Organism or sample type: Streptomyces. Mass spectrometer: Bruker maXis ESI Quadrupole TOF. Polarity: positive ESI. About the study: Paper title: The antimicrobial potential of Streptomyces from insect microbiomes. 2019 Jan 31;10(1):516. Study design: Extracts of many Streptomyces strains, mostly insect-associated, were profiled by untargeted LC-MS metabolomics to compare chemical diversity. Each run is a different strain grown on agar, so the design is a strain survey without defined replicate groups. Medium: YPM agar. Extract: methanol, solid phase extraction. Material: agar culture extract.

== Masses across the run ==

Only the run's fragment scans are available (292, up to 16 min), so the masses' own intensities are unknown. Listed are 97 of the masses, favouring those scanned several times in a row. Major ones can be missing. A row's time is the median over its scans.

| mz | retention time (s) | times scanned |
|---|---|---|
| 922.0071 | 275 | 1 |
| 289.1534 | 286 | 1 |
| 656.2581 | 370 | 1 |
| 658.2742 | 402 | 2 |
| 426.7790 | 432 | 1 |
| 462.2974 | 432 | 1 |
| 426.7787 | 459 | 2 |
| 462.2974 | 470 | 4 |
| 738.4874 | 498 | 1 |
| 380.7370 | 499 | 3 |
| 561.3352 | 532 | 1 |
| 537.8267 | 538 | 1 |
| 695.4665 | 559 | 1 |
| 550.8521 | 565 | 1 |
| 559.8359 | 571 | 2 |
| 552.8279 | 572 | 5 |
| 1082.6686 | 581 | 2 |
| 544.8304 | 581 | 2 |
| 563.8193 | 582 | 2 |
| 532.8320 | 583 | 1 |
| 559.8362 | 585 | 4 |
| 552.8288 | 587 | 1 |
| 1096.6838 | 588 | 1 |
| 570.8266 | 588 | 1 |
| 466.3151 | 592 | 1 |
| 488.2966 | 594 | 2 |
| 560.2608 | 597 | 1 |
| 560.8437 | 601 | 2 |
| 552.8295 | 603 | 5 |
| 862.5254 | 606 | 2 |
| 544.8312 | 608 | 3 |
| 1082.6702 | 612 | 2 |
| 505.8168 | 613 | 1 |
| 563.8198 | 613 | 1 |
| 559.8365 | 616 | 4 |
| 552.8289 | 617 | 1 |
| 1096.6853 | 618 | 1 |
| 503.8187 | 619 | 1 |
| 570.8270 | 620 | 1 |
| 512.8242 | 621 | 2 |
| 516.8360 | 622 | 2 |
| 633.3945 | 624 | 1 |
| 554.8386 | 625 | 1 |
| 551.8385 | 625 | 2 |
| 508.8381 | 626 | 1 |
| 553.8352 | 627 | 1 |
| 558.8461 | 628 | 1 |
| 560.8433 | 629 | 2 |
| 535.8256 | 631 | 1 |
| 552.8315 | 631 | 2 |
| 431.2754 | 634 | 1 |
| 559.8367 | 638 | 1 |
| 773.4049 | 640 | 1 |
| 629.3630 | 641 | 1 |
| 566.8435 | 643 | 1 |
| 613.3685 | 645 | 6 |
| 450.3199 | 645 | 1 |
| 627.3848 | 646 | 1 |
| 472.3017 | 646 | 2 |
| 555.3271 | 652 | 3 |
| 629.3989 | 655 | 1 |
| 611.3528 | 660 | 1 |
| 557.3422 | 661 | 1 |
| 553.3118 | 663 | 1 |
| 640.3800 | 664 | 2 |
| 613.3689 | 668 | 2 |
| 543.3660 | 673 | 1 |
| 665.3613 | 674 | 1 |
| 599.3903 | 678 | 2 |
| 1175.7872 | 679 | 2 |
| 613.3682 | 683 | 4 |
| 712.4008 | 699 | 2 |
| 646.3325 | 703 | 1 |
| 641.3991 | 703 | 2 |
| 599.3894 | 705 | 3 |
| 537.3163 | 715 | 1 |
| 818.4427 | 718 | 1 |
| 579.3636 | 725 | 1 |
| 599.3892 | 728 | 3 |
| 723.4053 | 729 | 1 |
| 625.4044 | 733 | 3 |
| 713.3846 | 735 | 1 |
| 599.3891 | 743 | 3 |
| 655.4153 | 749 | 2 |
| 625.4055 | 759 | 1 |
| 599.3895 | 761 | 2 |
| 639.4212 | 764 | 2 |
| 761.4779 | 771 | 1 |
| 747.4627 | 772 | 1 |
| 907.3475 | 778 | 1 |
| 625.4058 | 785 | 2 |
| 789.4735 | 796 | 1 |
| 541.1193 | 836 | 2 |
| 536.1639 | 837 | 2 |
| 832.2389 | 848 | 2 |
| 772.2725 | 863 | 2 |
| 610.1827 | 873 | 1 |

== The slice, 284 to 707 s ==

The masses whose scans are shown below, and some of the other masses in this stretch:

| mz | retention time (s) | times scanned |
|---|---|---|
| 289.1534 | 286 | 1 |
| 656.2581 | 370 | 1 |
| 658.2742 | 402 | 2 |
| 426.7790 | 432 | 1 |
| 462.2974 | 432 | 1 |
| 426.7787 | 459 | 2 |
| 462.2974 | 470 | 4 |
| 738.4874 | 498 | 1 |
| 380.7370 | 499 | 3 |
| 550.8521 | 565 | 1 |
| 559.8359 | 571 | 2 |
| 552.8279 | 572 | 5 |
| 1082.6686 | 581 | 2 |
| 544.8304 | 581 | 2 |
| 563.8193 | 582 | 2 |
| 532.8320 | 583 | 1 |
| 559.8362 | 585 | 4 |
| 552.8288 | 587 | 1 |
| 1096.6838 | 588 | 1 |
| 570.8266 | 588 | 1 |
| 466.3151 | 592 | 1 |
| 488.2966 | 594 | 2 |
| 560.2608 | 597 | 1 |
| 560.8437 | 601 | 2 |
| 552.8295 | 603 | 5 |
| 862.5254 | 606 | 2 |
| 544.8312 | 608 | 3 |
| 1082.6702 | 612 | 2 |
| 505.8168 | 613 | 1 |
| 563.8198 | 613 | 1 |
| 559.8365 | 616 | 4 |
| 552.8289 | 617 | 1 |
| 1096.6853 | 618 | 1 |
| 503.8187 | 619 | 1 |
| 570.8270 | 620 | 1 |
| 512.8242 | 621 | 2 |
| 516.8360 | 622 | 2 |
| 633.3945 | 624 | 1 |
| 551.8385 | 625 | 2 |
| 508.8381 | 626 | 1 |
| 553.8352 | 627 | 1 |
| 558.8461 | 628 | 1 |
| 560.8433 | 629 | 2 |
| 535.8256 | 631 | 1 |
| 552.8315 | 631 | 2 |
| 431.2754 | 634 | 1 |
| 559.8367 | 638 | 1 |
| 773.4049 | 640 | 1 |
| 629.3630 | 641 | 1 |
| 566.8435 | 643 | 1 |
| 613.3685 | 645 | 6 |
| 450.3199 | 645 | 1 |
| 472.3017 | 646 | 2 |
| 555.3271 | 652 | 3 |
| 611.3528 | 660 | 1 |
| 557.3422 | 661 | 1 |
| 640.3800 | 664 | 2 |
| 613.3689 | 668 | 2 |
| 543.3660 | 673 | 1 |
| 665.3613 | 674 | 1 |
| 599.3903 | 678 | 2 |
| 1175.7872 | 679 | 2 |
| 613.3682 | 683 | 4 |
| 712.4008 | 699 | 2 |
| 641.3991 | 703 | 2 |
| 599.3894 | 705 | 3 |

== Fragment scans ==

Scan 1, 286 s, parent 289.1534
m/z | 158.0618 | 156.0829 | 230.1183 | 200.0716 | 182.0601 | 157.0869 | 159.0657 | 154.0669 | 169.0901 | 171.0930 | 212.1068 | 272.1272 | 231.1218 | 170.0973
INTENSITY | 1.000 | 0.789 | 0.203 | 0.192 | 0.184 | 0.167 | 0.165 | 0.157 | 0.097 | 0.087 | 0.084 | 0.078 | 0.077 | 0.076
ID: Ion C16H21N2O3+, likely [M+H]+ of C16H20N2O3; structure open.
Annotated peaks: 154.0669 = C11H8N+; 156.0829 = C11H10N+; 158.0618 = C10H8NO+; 170.0973 = C12H12N+; 171.0930 = C11H11N2+; 200.0716 = C12H10NO2+; 212.1068 = C14H14NO+; 230.1183 = C14H16NO2+; 272.1272 = C16H18NO3+

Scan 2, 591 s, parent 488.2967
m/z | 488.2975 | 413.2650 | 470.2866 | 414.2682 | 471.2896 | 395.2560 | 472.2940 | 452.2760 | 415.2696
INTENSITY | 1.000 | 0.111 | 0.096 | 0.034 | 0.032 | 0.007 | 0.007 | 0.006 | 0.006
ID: [M+Na]+ of C26H43NO6; probably glycocholic acid, CC(CCC(=O)NCC(=O)O)C1CCC2C3C(O)CC4CC(O)CCC4(C)C3CC(O)C12C or a near isomer. Likely class: Steroids and steroid derivatives.
Candidates for C26H43NO6 [M+Na]+, with the chance of each: glycocholic acid, CC(CCC(=O)NCC(=O)O)C1CCC2C3C(O)CC4CC(O)CCC4(C)C3CC(O)C12C: 39%; CC(CCC(=O)NCC(=O)O)C1CCC2C3CC(O)C4CC(O)CCC4(C)C3CC(O)C12C: 11%; CC(CCC(=O)NCC(=O)O)C1CCC2C3(O)CCC4CC(O)CCC4(C)C3CC(O)C12C: 5%; none of these: 45%
Annotated peaks: 413.2650 = C24H38NaO4+; 470.2866 = C26H41NNaO5+; 488.2975 = precursor

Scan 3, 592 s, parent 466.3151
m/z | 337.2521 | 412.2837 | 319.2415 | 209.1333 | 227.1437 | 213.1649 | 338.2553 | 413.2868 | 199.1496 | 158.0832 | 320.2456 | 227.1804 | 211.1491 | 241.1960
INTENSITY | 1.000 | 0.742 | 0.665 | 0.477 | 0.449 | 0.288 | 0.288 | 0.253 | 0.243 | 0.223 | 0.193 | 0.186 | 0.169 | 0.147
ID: Appears at about the same time as scan 2, and together they fit one molecule, C26H43NO6, as [M+Na]+ there and [M+H]+ here. Level 3: C26H43NO6 | [M+H]+ | glycocholic acid or isomer | CC(CCC(=O)NCC(=O)O)C1CCC2C3C(O)CC4CC(O)CCC4(C)C3CC(O)C12C. (Lipids and lipid-like molecules / Steroids and steroid derivatives).
Annotated peaks: 158.0832 = C7H12NO3+; 199.1496 = C15H19+; 209.1333 = C16H17+; 211.1491 = C16H19+; 213.1649 = C16H21+; 227.1437 = C16H19O+; 227.1804 = C17H23+; 241.1960 = C18H25+; 319.2415 = C24H31+; 337.2521 = C24H33O+; 412.2837 = C26H38NO3+

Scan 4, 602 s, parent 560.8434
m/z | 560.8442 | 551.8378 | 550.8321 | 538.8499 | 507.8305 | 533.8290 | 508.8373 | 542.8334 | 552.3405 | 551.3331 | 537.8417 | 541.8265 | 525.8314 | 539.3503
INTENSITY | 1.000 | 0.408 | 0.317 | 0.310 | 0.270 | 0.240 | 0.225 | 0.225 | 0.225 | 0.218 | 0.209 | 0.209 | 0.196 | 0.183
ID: Likely inorganic or metal-containing ion.

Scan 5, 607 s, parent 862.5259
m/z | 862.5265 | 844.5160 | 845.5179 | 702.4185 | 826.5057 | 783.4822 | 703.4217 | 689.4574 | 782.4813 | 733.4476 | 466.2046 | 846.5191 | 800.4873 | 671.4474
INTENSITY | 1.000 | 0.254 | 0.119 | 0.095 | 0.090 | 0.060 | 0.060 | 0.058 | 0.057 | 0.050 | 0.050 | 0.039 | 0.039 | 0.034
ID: Mass differences fit H2O to 844.5160, 2 H2O to 826.5057.

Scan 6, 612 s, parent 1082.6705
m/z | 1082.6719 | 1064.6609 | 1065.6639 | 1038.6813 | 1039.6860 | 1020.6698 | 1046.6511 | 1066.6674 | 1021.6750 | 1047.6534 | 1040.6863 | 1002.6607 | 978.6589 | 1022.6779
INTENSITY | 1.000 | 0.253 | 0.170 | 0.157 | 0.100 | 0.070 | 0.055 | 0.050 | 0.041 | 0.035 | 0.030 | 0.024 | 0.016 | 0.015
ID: Ion C56H96N3O17+, likely [M+H]+ of C56H95N3O17; structure open.
Candidates for C56H95N3O17 [M+H]+, with the chance of each: CN=C(NC)NCCCC=CCCCC(C)C1OC(=O)C=CC=CC(C)C(O)CC(O)C(C)C(O)CCC(C)C(O)CC2(O)OC(CC(OC(=O)CC(=O)O)CC(O)CC(O)CC(O)C(C)=CC=CC1C)CC(O)C2O: 11%; Azalomycin F4, CN=C(N)NCCCC=CCCCC(C)C1OC(=O)C(C)=CC=CC(C)C(O)CC(O)C(C)C(O)CCC(C)C(O)CC2(O)OC(CC(O)CC(OC(=O)CC(=O)O)CC(O)CC(O)C(C)=CC=CC1C)CC(O)C2O: 8%; Azalomycin F4a, CN=C(N)NCCCC=CCCCC(C)C1OC(=O)C(C)=CC=CC(C)C(O)CC(O)C(C)C(O)CCC(C)C(O)CC2(O)OC(CC(OC(=O)CC(=O)O)CC(O)CC(O)CC(O)C(C)=CC=CC1C)CC(O)C2O: 6%; Shurimycin A, CNC(=N)NCCCC=CCCCC(C)C1OC(=O)C=CC=CC(C)C(O)CC(O)C(C)C(O)CCC(C)C(O)CC2(O)OC(CC(OC(=O)CC(=O)O)CC(O)CC(O)C(C)C(O)C(C)=CC=CC1C)CC(O)C2O: 4%; none of these: 71%
Annotated peaks: 1038.6813 = C55H96N3O15+; 1046.6511 = C56H92N3O15+; 1064.6609 = C56H94N3O16+; 1082.6719 = precursor

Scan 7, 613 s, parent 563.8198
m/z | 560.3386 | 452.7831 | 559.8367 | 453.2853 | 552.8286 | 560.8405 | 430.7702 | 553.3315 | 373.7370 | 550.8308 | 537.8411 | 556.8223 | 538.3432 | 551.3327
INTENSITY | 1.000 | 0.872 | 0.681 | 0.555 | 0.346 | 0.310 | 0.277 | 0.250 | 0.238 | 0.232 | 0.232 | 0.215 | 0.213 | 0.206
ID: Likely inorganic or metal-containing ion.

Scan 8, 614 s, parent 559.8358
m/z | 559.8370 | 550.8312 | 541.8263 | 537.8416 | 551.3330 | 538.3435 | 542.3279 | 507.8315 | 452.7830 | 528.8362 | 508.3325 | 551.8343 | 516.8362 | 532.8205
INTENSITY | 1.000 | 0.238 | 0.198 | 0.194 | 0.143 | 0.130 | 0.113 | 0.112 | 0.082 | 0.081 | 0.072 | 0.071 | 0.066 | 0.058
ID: Likely inorganic or metal-containing ion.

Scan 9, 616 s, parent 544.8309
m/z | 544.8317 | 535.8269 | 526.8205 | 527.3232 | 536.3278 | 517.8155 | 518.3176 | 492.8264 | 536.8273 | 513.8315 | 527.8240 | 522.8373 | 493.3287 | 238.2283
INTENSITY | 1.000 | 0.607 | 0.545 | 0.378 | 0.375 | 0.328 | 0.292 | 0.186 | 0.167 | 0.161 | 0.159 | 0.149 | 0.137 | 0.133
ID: Mass differences fit H2O to 526.8205.

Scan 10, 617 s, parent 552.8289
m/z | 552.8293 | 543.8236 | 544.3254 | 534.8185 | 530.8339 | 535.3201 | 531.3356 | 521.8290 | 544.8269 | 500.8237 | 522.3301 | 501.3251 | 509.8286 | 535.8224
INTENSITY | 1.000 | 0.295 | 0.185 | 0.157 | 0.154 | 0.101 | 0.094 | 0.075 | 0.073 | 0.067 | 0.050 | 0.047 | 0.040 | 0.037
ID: Likely inorganic or metal-containing ion.

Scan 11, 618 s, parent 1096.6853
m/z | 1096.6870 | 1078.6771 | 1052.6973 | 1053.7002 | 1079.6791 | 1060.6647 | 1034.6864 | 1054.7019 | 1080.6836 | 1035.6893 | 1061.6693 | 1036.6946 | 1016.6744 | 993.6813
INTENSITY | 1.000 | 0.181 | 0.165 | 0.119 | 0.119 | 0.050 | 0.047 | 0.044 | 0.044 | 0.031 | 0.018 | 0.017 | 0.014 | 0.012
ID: [M+H]+ of C57H97N3O17; a weak lead is UNII-H7Q3DUM9N6, CN=C(NC)NCCCC=CCCCC(C)C1OC(=O)C(C)=CC=CC(C)C(O)CC(O)C(C)C(O)CCC(C)C(O)CC2(O)OC(CC(OC(=O)CC(=O)O)CC(O)CC(O)CC(O)C(C)=CC=CC1C)CC(O)C2O or something close to it. Likely class: Macrolides and analogues.
Candidates for C57H97N3O17 [M+H]+, with the chance of each: UNII-H7Q3DUM9N6, CN=C(NC)NCCCC=CCCCC(C)C1OC(=O)C(C)=CC=CC(C)C(O)CC(O)C(C)C(O)CCC(C)C(O)CC2(O)OC(CC(OC(=O)CC(=O)O)CC(O)CC(O)CC(O)C(C)=CC=CC1C)CC(O)C2O: 9%; CN=C(NC)NCCCC=CCCCC(C)C1OC(=O)C(C)=CC=CC(C)C(O)CC(O)C(C)C(O)CCC(C)C(O)CC2(O)OC(CC(O)CC(OC(=O)CC(=O)O)CC(O)CC(O)C(C)=CC=CC1C)CC(O)C2O: 9%; Shurimycin B, CN=C(NC)NCCCC=CCCCC(C)C1OC(=O)C=CC=CC(C)C(O)CC(O)C(C)C(O)CCC(C)C(O)CC2(O)OC(CC(OC(=O)CC(=O)O)CC(O)CC(O)C(C)C(O)C(C)=CC=CC1C)CC(O)C2O: 9%; CCC1C=CC=C(C)C(O)CC(O)CC(O)CC(OC(=O)CC(=O)O)CC(O)CC(O)C(O)C(=O)CC(O)C(C)CCC(O)C(C)C(O)CC(O)C(C)C=CC=C(C)C(=O)OC1C(C)CCCC=CCCCNC(=N)NC: 6%; none of these: 67%
Annotated peaks: 1052.6973 = C56H98N3O15+; 1060.6647 = C57H94N3O15+; 1078.6771 = C57H96N3O16+; 1096.6870 = precursor

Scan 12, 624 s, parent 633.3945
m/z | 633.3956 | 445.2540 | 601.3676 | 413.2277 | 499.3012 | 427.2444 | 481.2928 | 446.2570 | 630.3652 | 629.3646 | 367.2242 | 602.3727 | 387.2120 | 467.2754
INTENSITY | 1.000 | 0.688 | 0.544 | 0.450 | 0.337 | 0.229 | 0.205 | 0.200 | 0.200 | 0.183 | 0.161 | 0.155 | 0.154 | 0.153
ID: Mass differences fit CH4O to 601.3676.

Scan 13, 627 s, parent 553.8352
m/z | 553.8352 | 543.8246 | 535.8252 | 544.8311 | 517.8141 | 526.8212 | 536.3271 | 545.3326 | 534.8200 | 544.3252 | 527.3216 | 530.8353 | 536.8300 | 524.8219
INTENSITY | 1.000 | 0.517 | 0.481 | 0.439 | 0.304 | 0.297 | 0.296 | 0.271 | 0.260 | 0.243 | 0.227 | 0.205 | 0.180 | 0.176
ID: Mass differences fit H2O to 535.8252, 2 H2O to 517.8141.

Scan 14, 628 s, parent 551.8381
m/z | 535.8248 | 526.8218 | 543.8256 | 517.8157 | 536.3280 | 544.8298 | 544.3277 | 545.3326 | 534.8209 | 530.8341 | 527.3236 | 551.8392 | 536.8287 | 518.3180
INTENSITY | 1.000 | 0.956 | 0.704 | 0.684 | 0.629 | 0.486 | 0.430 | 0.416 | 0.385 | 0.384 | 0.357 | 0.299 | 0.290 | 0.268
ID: Likely inorganic or metal-containing ion.

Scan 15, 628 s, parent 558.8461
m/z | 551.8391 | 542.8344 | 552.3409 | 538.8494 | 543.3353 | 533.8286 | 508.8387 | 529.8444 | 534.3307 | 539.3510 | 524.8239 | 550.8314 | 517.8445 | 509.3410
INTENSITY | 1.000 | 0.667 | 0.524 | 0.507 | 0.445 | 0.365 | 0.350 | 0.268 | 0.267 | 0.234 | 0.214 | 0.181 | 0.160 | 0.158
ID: Likely inorganic or metal-containing ion.

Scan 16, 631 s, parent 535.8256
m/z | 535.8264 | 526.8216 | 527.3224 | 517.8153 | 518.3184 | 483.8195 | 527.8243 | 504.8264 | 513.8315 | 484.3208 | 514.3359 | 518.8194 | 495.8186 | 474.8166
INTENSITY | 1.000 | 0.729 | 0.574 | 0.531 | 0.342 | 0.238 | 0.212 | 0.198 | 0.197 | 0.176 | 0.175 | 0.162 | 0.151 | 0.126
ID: Likely inorganic or metal-containing ion.

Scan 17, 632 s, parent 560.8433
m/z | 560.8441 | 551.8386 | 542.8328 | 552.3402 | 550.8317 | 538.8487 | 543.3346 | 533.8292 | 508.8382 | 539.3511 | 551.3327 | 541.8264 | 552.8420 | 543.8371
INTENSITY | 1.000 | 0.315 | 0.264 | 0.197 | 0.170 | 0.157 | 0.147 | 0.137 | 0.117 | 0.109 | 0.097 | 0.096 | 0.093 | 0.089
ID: Likely inorganic or metal-containing ion.

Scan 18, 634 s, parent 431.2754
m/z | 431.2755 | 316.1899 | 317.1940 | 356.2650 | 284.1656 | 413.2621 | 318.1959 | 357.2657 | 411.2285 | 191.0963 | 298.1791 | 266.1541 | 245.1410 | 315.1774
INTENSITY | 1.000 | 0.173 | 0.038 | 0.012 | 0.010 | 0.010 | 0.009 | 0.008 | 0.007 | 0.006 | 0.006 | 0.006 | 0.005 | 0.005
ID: Ion formula C24H40NaO5+; adduct and structure open. This ion alone may not settle the call.

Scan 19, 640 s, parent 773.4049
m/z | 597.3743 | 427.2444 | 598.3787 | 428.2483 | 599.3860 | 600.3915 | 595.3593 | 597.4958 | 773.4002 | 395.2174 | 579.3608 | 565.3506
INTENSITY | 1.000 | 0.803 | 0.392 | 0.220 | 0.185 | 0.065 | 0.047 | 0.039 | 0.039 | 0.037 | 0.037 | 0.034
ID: Best ion formula, uncertain: C40H62NaO13+.
Annotated peaks: 597.3743 = C34H54NaO7+; 599.3860 = C32H55O10+

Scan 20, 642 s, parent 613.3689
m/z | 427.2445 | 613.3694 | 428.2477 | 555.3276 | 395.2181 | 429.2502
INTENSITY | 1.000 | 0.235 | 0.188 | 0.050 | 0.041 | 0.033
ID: Ion C34H54NaO8+, likely [M+Na]+ of C34H54O8; structure open. Likely class: Macrolides and analogues.
Annotated peaks: 395.2181 = C23H32NaO4+; 613.3694 = precursor

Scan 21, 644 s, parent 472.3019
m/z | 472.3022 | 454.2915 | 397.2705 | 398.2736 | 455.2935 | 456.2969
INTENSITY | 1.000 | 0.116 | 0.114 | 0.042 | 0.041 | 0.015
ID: Tentatively glycodeoxycholic acid, CC(CCC(=O)NCC(=O)O)C1CCC2C3CCC4CC(O)CCC4(C)C3CC(O)C12C (C26H43NO5, [M+Na]+). Likely class: Steroids and steroid derivatives.
Candidates for C26H43NO5 [M+Na]+, with the chance of each: glycodeoxycholic acid, CC(CCC(=O)NCC(=O)O)C1CCC2C3CCC4CC(O)CCC4(C)C3CC(O)C12C: 68%; Glycoursodeoxycholic acid, CC(CCC(=O)NCC(=O)O)C1CCC2C3C(O)CC4CC(O)CCC4(C)C3CCC12C: 4%; Glycohyodeoxycholic acid, CC(CCC(=O)NCC(=O)O)C1CCC2C3CC(O)C4CC(O)CCC4(C)C3CCC12C: 4%; none of these: 24%
Annotated peaks: 397.2705 = C24H38NaO3+; 454.2915 = C26H41NNaO4+; 472.3022 = precursor

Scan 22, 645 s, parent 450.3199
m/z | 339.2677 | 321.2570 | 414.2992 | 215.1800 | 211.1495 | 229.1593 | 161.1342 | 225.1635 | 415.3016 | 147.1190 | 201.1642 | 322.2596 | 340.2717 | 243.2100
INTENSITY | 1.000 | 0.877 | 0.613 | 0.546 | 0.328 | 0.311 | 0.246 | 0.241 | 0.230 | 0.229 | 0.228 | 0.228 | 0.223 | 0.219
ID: Appears at about the same time as scan 21, and together they fit one molecule, C26H43NO5, as [M+Na]+ there and [M+H]+ here. From this scan alone: [M+H]+ of C26H43NO5, probably Glycoursodeoxycholic acid, CC(CCC(=O)NCC(=O)O)C1CCC2C3C(O)CC4CC(O)CCC4(C)C3CCC12C. Likely class: Steroids and steroid derivatives.
Candidates for C26H43NO5 [M+H]+, with the chance of each: Glycoursodeoxycholic acid, CC(CCC(=O)NCC(=O)O)C1CCC2C3C(O)CC4CC(O)CCC4(C)C3CCC12C: 80%; glycodeoxycholic acid, CC(CCC(=O)NCC(=O)O)C1CCC2C3CCC4CC(O)CCC4(C)C3CC(O)C12C: 3%; none of these: 17%
Annotated peaks: 147.1190 = C11H15+; 161.1342 = C12H17+; 201.1642 = C15H21+; 211.1495 = C16H19+; 215.1800 = C16H23+; 225.1635 = C17H21+; 229.1593 = C16H21O+; 243.2100 = C18H27+; 321.2570 = C24H33+; 339.2677 = C24H35O+; 414.2992 = C26H40NO3+

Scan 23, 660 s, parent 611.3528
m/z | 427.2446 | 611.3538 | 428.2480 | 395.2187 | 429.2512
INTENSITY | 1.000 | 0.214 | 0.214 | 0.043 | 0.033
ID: Best ion formula, uncertain: C34H52NaO8+.

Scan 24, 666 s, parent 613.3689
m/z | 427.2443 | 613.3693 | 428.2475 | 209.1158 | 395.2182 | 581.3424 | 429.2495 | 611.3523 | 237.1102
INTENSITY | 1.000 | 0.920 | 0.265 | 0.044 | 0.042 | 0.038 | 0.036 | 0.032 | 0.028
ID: Ion C34H54NaO8+, likely [M+Na]+ of C34H54O8; structure open. Likely class: Macrolides and analogues.
Annotated peaks: 395.2182 = C23H32NaO4+; 613.3693 = precursor

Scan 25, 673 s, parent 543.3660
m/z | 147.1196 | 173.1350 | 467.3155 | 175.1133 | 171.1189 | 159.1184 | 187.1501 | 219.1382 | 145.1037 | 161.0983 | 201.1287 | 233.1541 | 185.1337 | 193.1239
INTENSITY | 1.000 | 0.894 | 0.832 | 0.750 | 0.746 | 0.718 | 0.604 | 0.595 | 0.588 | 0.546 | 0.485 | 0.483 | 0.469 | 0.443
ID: Ion formula C33H51O6+; adduct and structure open.
Annotated peaks: 159.1184 = C12H15+; 161.0983 = C11H13O+; 171.1189 = C13H15+; 173.1350 = C13H17+; 175.1133 = C12H15O+; 185.1337 = C14H17+; 187.1501 = C14H19+; 193.1239 = C12H17O2+; 201.1287 = C14H17O+; 219.1382 = C14H19O2+; 233.1541 = C15H21O2+; 467.3155 = C30H43O4+

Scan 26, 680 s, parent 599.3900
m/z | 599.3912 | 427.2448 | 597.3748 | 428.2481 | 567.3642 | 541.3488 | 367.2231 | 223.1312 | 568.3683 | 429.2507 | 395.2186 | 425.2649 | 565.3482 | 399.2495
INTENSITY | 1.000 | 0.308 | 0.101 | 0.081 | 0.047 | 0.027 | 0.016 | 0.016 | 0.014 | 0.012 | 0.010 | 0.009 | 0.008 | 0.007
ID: Ion C34H56NaO7+, likely [M+Na]+ of C34H56O7; structure open.
Candidates for C34H56O7 [M+Na]+, with the chance of each: Defumarylhygrolidin, CCC1OC(O)(C(C)C(O)C(C)C2OC(=O)C(C)=CC(C)=CC(C)C(O)C(C)CC(C)=CC=CC2OC)CCC1C: 23%; none of these: 77%
Annotated peaks: 367.2231 = C22H32NaO3+; 427.2448 = C24H36NaO5+; 567.3642 = C33H52NaO6+; 599.3912 = precursor

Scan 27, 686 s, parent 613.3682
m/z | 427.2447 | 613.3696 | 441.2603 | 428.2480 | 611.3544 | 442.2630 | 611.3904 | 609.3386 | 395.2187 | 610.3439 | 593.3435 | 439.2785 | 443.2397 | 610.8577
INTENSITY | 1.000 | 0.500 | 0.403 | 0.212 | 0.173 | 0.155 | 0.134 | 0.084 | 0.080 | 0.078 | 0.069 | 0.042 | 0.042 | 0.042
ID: Ion C34H54NaO8+, likely [M+Na]+ of C34H54O8; structure open. A better scan would help confirm this.
Annotated peaks: 395.2187 = C23H32NaO4+; 439.2785 = C26H40NaO4+; 613.3696 = precursor

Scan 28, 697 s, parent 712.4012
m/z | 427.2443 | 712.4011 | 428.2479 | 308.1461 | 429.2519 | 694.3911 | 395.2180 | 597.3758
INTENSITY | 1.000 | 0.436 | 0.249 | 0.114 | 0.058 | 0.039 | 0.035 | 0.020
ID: Tentatively Hygrolidin amide, CCC1OC(O)(C(C)C(O)C(C)C2OC(=O)C(C)=CC(C)=CC(C)C(O)C(C)CC(C)=CC=CC2OC)CC(OC(=O)C=CC(N)=O)C1C (C38H59NO10, [M+Na]+). Likely class: Macrolides and analogues.
Candidates for C38H59NO10 [M+Na]+, with the chance of each: Hygrolidin amide, CCC1OC(O)(C(C)C(O)C(C)C2OC(=O)C(C)=CC(C)=CC(C)C(O)C(C)CC(C)=CC=CC2OC)CC(OC(=O)C=CC(N)=O)C1C: 65%; none of these: 35%

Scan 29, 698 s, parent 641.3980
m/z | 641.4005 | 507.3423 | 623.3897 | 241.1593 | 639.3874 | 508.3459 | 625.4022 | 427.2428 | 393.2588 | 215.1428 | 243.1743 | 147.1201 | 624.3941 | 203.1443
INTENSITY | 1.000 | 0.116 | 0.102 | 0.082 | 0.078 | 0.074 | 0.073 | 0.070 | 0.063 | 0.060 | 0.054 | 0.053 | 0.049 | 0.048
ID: Mass differences fit H2O to 623.3897.

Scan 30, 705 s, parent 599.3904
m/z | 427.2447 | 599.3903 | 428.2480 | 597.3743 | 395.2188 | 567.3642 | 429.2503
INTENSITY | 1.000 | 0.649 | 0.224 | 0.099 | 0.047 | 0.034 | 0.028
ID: Ion C34H56NaO7+, likely [M+Na]+ of C34H56O7; structure open.
Candidates for C34H56O7 [M+Na]+, with the chance of each: Defumarylhygrolidin, CCC1OC(O)(C(C)C(O)C(C)C2OC(=O)C(C)=CC(C)=CC(C)C(O)C(C)CC(C)=CC=CC2OC)CCC1C: 23%; none of these: 77%
Annotated peaks: 395.2188 = C23H32NaO4+; 427.2447 = C24H36NaO5+; 599.3903 = precursor

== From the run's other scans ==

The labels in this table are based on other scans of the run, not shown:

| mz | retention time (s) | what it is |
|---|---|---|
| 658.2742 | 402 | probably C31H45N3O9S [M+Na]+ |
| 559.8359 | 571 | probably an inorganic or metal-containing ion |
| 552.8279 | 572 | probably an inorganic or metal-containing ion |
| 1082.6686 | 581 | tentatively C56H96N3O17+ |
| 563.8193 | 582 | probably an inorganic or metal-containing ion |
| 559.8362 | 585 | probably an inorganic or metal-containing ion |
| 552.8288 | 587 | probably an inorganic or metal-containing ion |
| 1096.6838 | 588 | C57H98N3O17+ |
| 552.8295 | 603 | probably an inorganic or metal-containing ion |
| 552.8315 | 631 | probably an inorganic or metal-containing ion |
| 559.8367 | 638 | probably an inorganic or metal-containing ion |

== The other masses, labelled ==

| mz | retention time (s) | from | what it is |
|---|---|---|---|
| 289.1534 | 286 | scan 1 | probably C16H20N2O3 [M+H]+ |
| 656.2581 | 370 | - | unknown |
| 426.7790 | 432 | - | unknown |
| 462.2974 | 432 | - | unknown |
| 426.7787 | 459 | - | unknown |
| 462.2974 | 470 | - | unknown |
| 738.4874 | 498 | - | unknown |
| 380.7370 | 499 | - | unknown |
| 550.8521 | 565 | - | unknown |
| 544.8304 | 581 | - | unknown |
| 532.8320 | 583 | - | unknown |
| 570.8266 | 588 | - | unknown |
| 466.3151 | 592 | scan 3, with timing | probably [M+H]+ of the molecule that gives 488.2966 (likely glycocholic acid or an isomer) |
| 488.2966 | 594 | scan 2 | likely glycocholic acid or an isomer, C26H43NO6 [M+Na]+ |
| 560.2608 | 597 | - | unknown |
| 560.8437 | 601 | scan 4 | probably an inorganic or metal-containing ion |
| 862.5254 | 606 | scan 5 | unknown |
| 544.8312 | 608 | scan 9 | unknown |
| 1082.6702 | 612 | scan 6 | probably C56H95N3O17 [M+H]+ |
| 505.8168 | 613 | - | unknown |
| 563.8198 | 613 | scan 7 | probably an inorganic or metal-containing ion |
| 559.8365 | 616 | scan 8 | probably an inorganic or metal-containing ion |
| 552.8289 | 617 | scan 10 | probably an inorganic or metal-containing ion |
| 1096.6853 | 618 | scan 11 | tentatively UNII-H7Q3DUM9N6 or an isomer, C57H97N3O17 [M+H]+ |
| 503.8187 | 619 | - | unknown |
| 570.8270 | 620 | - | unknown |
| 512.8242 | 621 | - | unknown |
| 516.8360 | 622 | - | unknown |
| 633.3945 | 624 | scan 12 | unknown |
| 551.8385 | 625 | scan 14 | probably an inorganic or metal-containing ion |
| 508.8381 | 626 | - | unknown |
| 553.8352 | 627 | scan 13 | unknown |
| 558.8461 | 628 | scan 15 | probably an inorganic or metal-containing ion |
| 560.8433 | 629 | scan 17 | probably an inorganic or metal-containing ion |
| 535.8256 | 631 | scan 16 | probably an inorganic or metal-containing ion |
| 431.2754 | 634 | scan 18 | probably C24H40NaO5+ |
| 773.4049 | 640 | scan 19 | tentatively C40H62NaO13+ |
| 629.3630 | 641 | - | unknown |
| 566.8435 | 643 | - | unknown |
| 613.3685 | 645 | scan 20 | probably C34H54O8 [M+Na]+ |
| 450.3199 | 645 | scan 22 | likely Glycoursodeoxycholic acid, C26H43NO5 [M+H]+ |
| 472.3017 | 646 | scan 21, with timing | tentatively glycodeoxycholic acid, C26H43NO5 [M+Na]+, though it may just be [M+Na]+ of the molecule that gives 450.3199 (likely Glycoursodeoxycholic acid) |
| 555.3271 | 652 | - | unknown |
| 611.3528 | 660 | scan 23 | tentatively C34H52NaO8+ |
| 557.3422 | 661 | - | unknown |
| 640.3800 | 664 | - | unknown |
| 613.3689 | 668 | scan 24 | probably C34H54O8 [M+Na]+ |
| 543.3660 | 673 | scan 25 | C33H51O6+ |
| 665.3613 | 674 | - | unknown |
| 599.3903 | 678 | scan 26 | probably C34H56O7 [M+Na]+ |
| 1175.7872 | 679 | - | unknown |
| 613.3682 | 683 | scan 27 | probably C34H54O8 [M+Na]+ |
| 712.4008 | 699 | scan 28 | tentatively Hygrolidin amide, C38H59NO10 [M+Na]+ |
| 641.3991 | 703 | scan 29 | unknown |
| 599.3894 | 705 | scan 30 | probably C34H56O7 [M+Na]+ |

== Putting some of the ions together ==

- At 594 s, 2 masses probably come from one molecule, likely glycocholic acid or an isomer (C26H43NO6): 488.2966 [M+Na]+ and 466.3151 [M+H]+.